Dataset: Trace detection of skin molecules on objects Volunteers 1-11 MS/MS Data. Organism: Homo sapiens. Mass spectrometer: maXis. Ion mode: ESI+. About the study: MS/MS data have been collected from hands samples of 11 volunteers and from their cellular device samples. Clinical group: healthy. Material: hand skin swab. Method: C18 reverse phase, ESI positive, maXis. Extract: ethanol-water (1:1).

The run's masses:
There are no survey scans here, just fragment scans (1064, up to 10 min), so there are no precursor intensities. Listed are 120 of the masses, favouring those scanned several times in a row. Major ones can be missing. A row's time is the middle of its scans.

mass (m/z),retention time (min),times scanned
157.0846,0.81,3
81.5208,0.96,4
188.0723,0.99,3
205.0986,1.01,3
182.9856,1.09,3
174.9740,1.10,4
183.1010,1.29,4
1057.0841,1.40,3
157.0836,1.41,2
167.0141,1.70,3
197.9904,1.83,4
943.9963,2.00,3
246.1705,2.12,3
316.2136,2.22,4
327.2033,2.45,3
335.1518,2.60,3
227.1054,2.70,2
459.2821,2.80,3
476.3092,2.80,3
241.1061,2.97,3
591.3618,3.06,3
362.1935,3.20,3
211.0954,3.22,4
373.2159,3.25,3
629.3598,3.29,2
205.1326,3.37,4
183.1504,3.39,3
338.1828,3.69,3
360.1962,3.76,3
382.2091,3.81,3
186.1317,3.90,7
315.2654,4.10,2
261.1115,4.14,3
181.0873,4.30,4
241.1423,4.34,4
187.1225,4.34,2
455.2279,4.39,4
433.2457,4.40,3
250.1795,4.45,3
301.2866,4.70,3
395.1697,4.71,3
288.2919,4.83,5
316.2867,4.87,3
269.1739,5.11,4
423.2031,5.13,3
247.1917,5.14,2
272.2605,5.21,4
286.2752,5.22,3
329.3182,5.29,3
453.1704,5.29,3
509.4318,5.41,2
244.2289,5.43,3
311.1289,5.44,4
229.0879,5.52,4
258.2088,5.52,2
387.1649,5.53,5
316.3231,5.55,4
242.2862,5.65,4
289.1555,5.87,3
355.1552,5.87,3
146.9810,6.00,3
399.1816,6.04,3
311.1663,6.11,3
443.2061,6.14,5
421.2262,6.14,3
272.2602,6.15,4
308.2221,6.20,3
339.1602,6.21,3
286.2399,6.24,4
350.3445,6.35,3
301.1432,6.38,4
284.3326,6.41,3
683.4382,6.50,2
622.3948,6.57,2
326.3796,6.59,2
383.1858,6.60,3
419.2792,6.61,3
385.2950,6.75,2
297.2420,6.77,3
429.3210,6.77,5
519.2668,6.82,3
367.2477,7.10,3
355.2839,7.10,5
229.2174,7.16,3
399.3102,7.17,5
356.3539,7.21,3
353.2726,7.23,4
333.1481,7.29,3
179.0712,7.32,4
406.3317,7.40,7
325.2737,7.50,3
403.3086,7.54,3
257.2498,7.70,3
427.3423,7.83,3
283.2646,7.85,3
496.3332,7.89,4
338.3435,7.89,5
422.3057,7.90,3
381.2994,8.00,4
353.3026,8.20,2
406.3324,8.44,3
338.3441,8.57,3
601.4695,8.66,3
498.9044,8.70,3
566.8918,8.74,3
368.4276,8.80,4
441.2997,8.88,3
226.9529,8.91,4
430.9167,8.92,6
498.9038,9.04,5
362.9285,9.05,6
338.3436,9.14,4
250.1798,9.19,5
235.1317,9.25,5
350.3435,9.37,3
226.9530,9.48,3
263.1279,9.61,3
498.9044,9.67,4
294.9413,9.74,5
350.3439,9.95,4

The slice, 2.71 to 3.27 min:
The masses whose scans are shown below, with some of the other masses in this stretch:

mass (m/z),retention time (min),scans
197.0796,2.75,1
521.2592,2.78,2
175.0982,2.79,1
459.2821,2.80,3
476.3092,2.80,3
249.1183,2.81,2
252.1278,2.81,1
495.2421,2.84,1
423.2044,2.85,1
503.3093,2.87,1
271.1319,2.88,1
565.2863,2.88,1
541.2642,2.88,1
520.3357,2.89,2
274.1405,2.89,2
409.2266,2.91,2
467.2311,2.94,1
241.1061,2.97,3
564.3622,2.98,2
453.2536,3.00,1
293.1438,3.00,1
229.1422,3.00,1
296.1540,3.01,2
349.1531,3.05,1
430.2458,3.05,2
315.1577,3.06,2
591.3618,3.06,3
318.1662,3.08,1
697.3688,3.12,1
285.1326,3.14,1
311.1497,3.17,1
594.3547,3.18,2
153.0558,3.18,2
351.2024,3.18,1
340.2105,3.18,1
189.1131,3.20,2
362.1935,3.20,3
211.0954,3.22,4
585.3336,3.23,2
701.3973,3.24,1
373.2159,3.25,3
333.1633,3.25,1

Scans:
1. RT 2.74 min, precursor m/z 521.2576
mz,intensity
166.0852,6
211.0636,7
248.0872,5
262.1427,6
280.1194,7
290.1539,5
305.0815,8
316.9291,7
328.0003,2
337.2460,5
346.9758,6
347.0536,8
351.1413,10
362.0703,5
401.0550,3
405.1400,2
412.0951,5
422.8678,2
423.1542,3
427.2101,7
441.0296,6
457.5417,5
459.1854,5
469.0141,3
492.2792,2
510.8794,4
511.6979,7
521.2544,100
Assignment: Candidate ion formulas, none certain: C27H38KN4O4+ 0.49. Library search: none.

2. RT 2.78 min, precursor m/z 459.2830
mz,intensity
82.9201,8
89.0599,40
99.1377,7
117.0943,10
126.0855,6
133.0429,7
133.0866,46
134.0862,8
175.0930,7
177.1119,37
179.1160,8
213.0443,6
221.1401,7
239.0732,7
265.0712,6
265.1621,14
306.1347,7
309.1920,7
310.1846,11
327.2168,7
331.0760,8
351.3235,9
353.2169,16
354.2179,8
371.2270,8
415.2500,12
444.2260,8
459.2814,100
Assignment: [M+H]+ of C20H42O11, probably decaethylene glycol, OCCOCCOCCOCCOCCOCCOCCOCCOCCOCCO.

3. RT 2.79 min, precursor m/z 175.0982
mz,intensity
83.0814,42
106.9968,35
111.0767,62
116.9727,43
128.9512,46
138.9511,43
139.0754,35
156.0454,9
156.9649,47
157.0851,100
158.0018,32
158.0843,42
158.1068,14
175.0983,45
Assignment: Ion C8H15O4+, likely [M+H]+ of C8H14O4; structure open. Much of the strong signal is not assigned to this ion.

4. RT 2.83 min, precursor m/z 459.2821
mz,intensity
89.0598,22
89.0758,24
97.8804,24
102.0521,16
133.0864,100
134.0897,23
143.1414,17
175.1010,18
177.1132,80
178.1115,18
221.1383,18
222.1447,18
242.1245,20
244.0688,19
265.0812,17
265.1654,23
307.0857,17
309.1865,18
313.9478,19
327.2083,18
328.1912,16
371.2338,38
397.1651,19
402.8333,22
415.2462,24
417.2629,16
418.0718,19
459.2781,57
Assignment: [M+H]+ of C20H42O11, probably decaethylene glycol, OCCOCCOCCOCCOCCOCCOCCOCCOCCOCCO. Much of the strong signal is not assigned to this ion.

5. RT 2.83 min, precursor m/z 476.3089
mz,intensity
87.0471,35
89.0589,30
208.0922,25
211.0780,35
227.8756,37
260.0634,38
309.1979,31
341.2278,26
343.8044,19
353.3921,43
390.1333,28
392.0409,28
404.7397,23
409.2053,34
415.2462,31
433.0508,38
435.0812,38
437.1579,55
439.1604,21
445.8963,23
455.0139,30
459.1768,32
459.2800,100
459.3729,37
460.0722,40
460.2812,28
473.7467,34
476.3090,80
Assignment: Appears at about the same time as scan 2, and together they fit one molecule, C20H42O11, as [M+H]+ there and [M+NH4]+ here. So this ion is probably C20H46NO11+.

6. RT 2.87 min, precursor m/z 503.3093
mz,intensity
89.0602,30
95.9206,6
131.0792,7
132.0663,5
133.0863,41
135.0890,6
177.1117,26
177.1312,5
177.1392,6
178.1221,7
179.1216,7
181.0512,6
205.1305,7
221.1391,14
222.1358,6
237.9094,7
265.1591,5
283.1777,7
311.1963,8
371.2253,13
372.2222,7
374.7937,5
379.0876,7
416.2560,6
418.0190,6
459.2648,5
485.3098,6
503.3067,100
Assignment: [M+H]+ of C22H46O12, probably undecaethylene glycol, OCCOCCOCCOCCOCCOCCOCCOCCOCCOCCOCCO.

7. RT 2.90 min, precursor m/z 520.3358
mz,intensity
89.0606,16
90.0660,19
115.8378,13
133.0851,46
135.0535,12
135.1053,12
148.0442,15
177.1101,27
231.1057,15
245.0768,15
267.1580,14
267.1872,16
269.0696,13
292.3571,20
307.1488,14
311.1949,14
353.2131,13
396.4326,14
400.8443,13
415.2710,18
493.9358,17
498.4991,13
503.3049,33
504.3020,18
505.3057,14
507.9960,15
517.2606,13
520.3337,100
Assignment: Elutes with scan 6, and the two masses fit one molecule, C22H46O12, as [M+H]+ there and [M+NH4]+ here. The ion is then C22H50NO12+.

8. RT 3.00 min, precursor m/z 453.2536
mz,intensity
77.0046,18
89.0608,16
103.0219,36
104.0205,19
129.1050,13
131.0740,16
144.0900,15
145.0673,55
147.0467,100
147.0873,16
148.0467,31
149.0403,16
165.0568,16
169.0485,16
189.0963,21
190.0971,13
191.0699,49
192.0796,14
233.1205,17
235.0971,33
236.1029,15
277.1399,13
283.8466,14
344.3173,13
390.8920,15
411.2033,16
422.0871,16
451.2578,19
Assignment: Precursor loses C3H6 to 411.2033. Fragments with one fitting formula: 89.0608 C4H9O2+. Commonly read as 89.0608 (polyethylene glycol unit), though other structures fit. Formula: undetermined. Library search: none.

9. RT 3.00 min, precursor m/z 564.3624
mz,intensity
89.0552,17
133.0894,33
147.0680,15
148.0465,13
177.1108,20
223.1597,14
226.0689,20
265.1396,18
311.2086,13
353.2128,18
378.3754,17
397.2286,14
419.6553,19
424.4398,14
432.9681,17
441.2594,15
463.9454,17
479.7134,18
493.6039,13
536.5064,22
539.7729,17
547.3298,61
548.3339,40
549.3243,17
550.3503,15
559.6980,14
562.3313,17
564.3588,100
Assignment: Best ion formula, uncertain: C24H54NO13+. A better scan would help confirm this. Much of the strong signal is not assigned to this ion.

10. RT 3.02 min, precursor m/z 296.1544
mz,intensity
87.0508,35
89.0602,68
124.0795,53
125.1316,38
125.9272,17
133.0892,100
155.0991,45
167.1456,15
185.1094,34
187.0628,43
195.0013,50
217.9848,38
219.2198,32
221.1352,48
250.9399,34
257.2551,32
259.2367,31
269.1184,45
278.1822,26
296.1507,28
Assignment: Fragments with one fitting formula: 89.0602 C4H9O2+. Commonly read as 89.0602 (polyethylene glycol unit), though other structures fit. Formula: undetermined. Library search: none.

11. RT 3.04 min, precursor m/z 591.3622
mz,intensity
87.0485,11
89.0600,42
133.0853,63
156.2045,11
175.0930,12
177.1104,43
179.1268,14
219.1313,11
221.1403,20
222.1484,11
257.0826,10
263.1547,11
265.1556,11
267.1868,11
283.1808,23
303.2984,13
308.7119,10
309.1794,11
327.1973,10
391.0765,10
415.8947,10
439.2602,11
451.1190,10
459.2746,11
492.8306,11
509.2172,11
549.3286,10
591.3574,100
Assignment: [M+H]+ of C26H54O14, probably HO-PEG13-OH, OCCOCCOCCOCCOCCOCCOCCOCCOCCOCCOCCOCCOCCO.

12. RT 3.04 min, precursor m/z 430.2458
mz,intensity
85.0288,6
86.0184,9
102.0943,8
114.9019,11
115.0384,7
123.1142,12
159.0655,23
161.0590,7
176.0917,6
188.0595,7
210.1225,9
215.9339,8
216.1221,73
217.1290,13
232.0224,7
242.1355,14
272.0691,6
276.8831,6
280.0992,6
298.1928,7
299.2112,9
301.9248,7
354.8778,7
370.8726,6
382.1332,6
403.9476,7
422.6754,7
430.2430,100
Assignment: [M+H]+ of C21H35NO8, probably COC(=O)CCC(=O)OCCN1C(C)(C)CC(OC(=O)CCC(=O)OC)CC1(C)C. A better scan would help confirm this.
Fragment ions: 85.0288 = C4H5O2+; 115.0384 = C5H7O3+; 159.0655 = C7H11O4+; 161.0590 = C10H9O2+; 176.0917 = C7H14NO4+; 216.1221 = C10H18NO4+; 430.2430 = C21H36NO8+ (precursor)
Ranked candidates for C21H35NO8 [M+H]+: COC(=O)CCC(=O)OCCN1C(C)(C)CC(OC(=O)CCC(=O)OC)CC1(C)C: 0.71; something else: 0.29

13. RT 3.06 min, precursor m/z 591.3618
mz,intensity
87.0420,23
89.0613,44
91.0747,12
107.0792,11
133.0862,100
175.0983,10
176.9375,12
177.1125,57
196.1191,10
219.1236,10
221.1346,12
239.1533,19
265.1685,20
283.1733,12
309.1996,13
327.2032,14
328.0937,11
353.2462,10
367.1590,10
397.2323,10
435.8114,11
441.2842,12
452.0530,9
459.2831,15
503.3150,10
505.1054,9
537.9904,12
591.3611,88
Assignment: [M+H]+ of C26H54O14, probably HO-PEG13-OH, OCCOCCOCCOCCOCCOCCOCCOCCOCCOCCOCCOCCOCCO.

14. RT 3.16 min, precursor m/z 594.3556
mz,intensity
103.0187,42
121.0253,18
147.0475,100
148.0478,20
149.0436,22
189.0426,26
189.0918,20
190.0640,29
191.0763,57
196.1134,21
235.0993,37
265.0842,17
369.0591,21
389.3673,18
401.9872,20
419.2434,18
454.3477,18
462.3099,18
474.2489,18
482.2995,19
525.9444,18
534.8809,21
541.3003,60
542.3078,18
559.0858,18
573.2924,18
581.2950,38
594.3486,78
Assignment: Precursor loses C5H8O4 to 462.3099. Formula: undetermined. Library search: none.

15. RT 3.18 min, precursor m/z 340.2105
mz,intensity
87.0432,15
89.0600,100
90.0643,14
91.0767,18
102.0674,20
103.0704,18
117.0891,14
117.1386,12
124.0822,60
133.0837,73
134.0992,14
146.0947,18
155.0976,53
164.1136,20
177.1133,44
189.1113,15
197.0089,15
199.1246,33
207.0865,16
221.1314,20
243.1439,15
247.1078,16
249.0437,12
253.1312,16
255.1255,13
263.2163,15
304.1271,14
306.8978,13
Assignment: Fragments with one fitting formula: 117.1386 C6H17N2+, 89.0600 C4H9O2+, 87.0432 C4H7O2+. Commonly read as 89.0600 (polyethylene glycol unit), though other structures fit. Formula: undetermined. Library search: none.

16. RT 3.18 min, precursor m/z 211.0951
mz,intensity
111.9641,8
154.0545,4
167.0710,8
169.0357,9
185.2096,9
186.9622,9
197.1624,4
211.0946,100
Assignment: Composition C9H16NaO4+; not identified further. Another ion of the same compound would help confirm this.

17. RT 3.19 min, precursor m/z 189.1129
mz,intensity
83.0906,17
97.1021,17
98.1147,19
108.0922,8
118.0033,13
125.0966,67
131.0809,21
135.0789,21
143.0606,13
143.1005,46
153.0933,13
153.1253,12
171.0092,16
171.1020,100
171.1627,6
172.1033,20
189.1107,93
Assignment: Tentatively Azelaic acid, O=C(O)CCCCCCCC(=O)O (C9H16O4, [M+H]+).

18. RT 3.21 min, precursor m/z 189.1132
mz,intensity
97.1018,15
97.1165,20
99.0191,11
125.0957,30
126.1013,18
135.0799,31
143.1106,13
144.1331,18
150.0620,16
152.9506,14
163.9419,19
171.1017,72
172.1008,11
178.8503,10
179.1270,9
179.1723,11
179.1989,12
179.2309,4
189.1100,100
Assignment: Precursor loses H2O to 171.1017, 3 H2O to 135.0799, CH2O2 + H2O to 125.0957. Candidate ion formulas, none certain: C9H17O4+ 0.90. If right, neutral C9H16O4, [M+H]+. Under C9H17O4+: fragment formulas: 171.1017 C9H15O3+, 135.0799 C9H11O+, 125.0957 C8H13O+, 97.1018 C7H13+. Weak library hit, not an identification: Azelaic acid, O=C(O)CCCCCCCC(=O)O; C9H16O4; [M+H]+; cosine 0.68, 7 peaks.

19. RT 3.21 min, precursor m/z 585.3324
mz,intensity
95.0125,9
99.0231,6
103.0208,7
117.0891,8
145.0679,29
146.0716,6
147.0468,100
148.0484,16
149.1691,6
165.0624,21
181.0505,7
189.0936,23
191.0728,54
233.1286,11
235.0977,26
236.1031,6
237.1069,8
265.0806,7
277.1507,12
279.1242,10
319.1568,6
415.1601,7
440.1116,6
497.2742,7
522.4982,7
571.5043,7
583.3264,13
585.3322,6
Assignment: Fragments with one fitting formula: 95.0125 C5H3O2+. Formula: undetermined. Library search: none.

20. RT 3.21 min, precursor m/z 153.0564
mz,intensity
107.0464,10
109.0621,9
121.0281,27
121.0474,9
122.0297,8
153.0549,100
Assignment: Ion C8H9O3+, likely [M+H]+ of C8H8O3; structure open.

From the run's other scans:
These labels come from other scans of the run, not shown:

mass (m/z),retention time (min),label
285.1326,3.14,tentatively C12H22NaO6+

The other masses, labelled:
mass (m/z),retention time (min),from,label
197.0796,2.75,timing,probably [M+Na]+ of the molecule that gives 175.0982 (C8H14O4)
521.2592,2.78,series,"probably a PEG-type polymer or detergent, one of a series 44.026 Da apart in neutral mass"
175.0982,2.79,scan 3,probably C8H14O4 [M+H]+ (the spectrum may be mixed)
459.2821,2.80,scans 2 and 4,"likely decaethylene glycol, C20H42O11 [M+H]+, usually a lab contaminant"
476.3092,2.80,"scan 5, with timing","probably [M+NH4]+ of the molecule that gives 459.2821 (likely decaethylene glycol), usually a lab contaminant"
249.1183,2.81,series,"probably a PEG-type polymer or detergent, one of a series 44.026 Da apart in neutral mass"
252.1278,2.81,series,"probably a PEG-type polymer or detergent, one of a series 44.026 Da apart in neutral mass"
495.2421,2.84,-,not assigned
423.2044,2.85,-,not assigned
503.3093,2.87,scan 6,"likely undecaethylene glycol, C22H46O12 [M+H]+, usually a lab contaminant"
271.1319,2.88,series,"probably a PEG-type polymer or detergent, one of a series 44.026 Da apart in neutral mass"
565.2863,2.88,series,"probably a PEG-type polymer or detergent, one of a series 44.026 Da apart in neutral mass"
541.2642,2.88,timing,"probably [M+K]+ of the molecule that gives 503.3093 (likely undecaethylene glycol), usually a lab contaminant"
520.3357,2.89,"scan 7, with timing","probably [M+NH4]+ of the molecule that gives 503.3093 (likely undecaethylene glycol), usually a lab contaminant"
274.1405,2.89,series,"probably a PEG-type polymer or detergent, one of a series 44.026 Da apart in neutral mass"
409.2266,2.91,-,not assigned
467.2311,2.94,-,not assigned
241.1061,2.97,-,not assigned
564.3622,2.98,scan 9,"tentatively C24H54NO13+ (the spectrum may be mixed), in a PEG-type series, so probably a contaminant"
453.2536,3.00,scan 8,not assigned
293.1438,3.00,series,"probably a PEG-type polymer or detergent, one of a series 44.026 Da apart in neutral mass"
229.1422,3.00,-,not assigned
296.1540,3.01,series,"probably a PEG-type polymer or detergent, one of a series 44.026 Da apart in neutral mass"
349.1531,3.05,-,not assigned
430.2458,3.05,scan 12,"likely COC(=O)CCC(=O)OCCN1C(C)(C)CC(OC(=O)CCC(=O)OC)CC1(C)C, C21H35NO8 [M+H]+, usually a lab contaminant"
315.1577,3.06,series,"probably a PEG-type polymer or detergent, one of a series 44.026 Da apart in neutral mass"
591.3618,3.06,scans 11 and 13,"likely HO-PEG13-OH, C26H54O14 [M+H]+, usually a lab contaminant"
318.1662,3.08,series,"probably a PEG-type polymer or detergent, one of a series 44.026 Da apart in neutral mass"
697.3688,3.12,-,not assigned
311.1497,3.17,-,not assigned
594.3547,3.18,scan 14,not assigned
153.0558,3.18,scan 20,probably C8H8O3 [M+H]+
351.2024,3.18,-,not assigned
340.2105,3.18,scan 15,not assigned
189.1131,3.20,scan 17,"tentatively Azelaic acid, C9H16O4 [M+H]+"
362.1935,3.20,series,"probably a PEG-type polymer or detergent, one of a series 44.026 Da apart in neutral mass"
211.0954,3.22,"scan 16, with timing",probably [M+Na]+ of the molecule that gives 189.1131 (tentatively Azelaic acid)
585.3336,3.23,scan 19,not assigned
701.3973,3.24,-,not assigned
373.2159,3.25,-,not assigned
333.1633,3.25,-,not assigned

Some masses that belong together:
- At 2.79 min, 2 masses probably come from one molecule, C8H14O4: 175.0982 [M+H]+ and 197.0796 [M+Na]+.
- At 2.80 min, 2 masses probably come from one molecule, likely decaethylene glycol (C20H42O11), usually a lab contaminant: 459.2821 [M+H]+ and 476.3092 [M+NH4]+.
- At 2.87 min, 3 masses probably come from one molecule, likely undecaethylene glycol (C22H46O12), usually a lab contaminant: 503.3093 [M+H]+, 520.3357 [M+NH4]+ and 541.2642 [M+K]+.
- At 3.20 min, 2 masses probably come from one molecule, tentatively Azelaic acid (C9H16O4): 189.1131 [M+H]+ and 211.0954 [M+Na]+.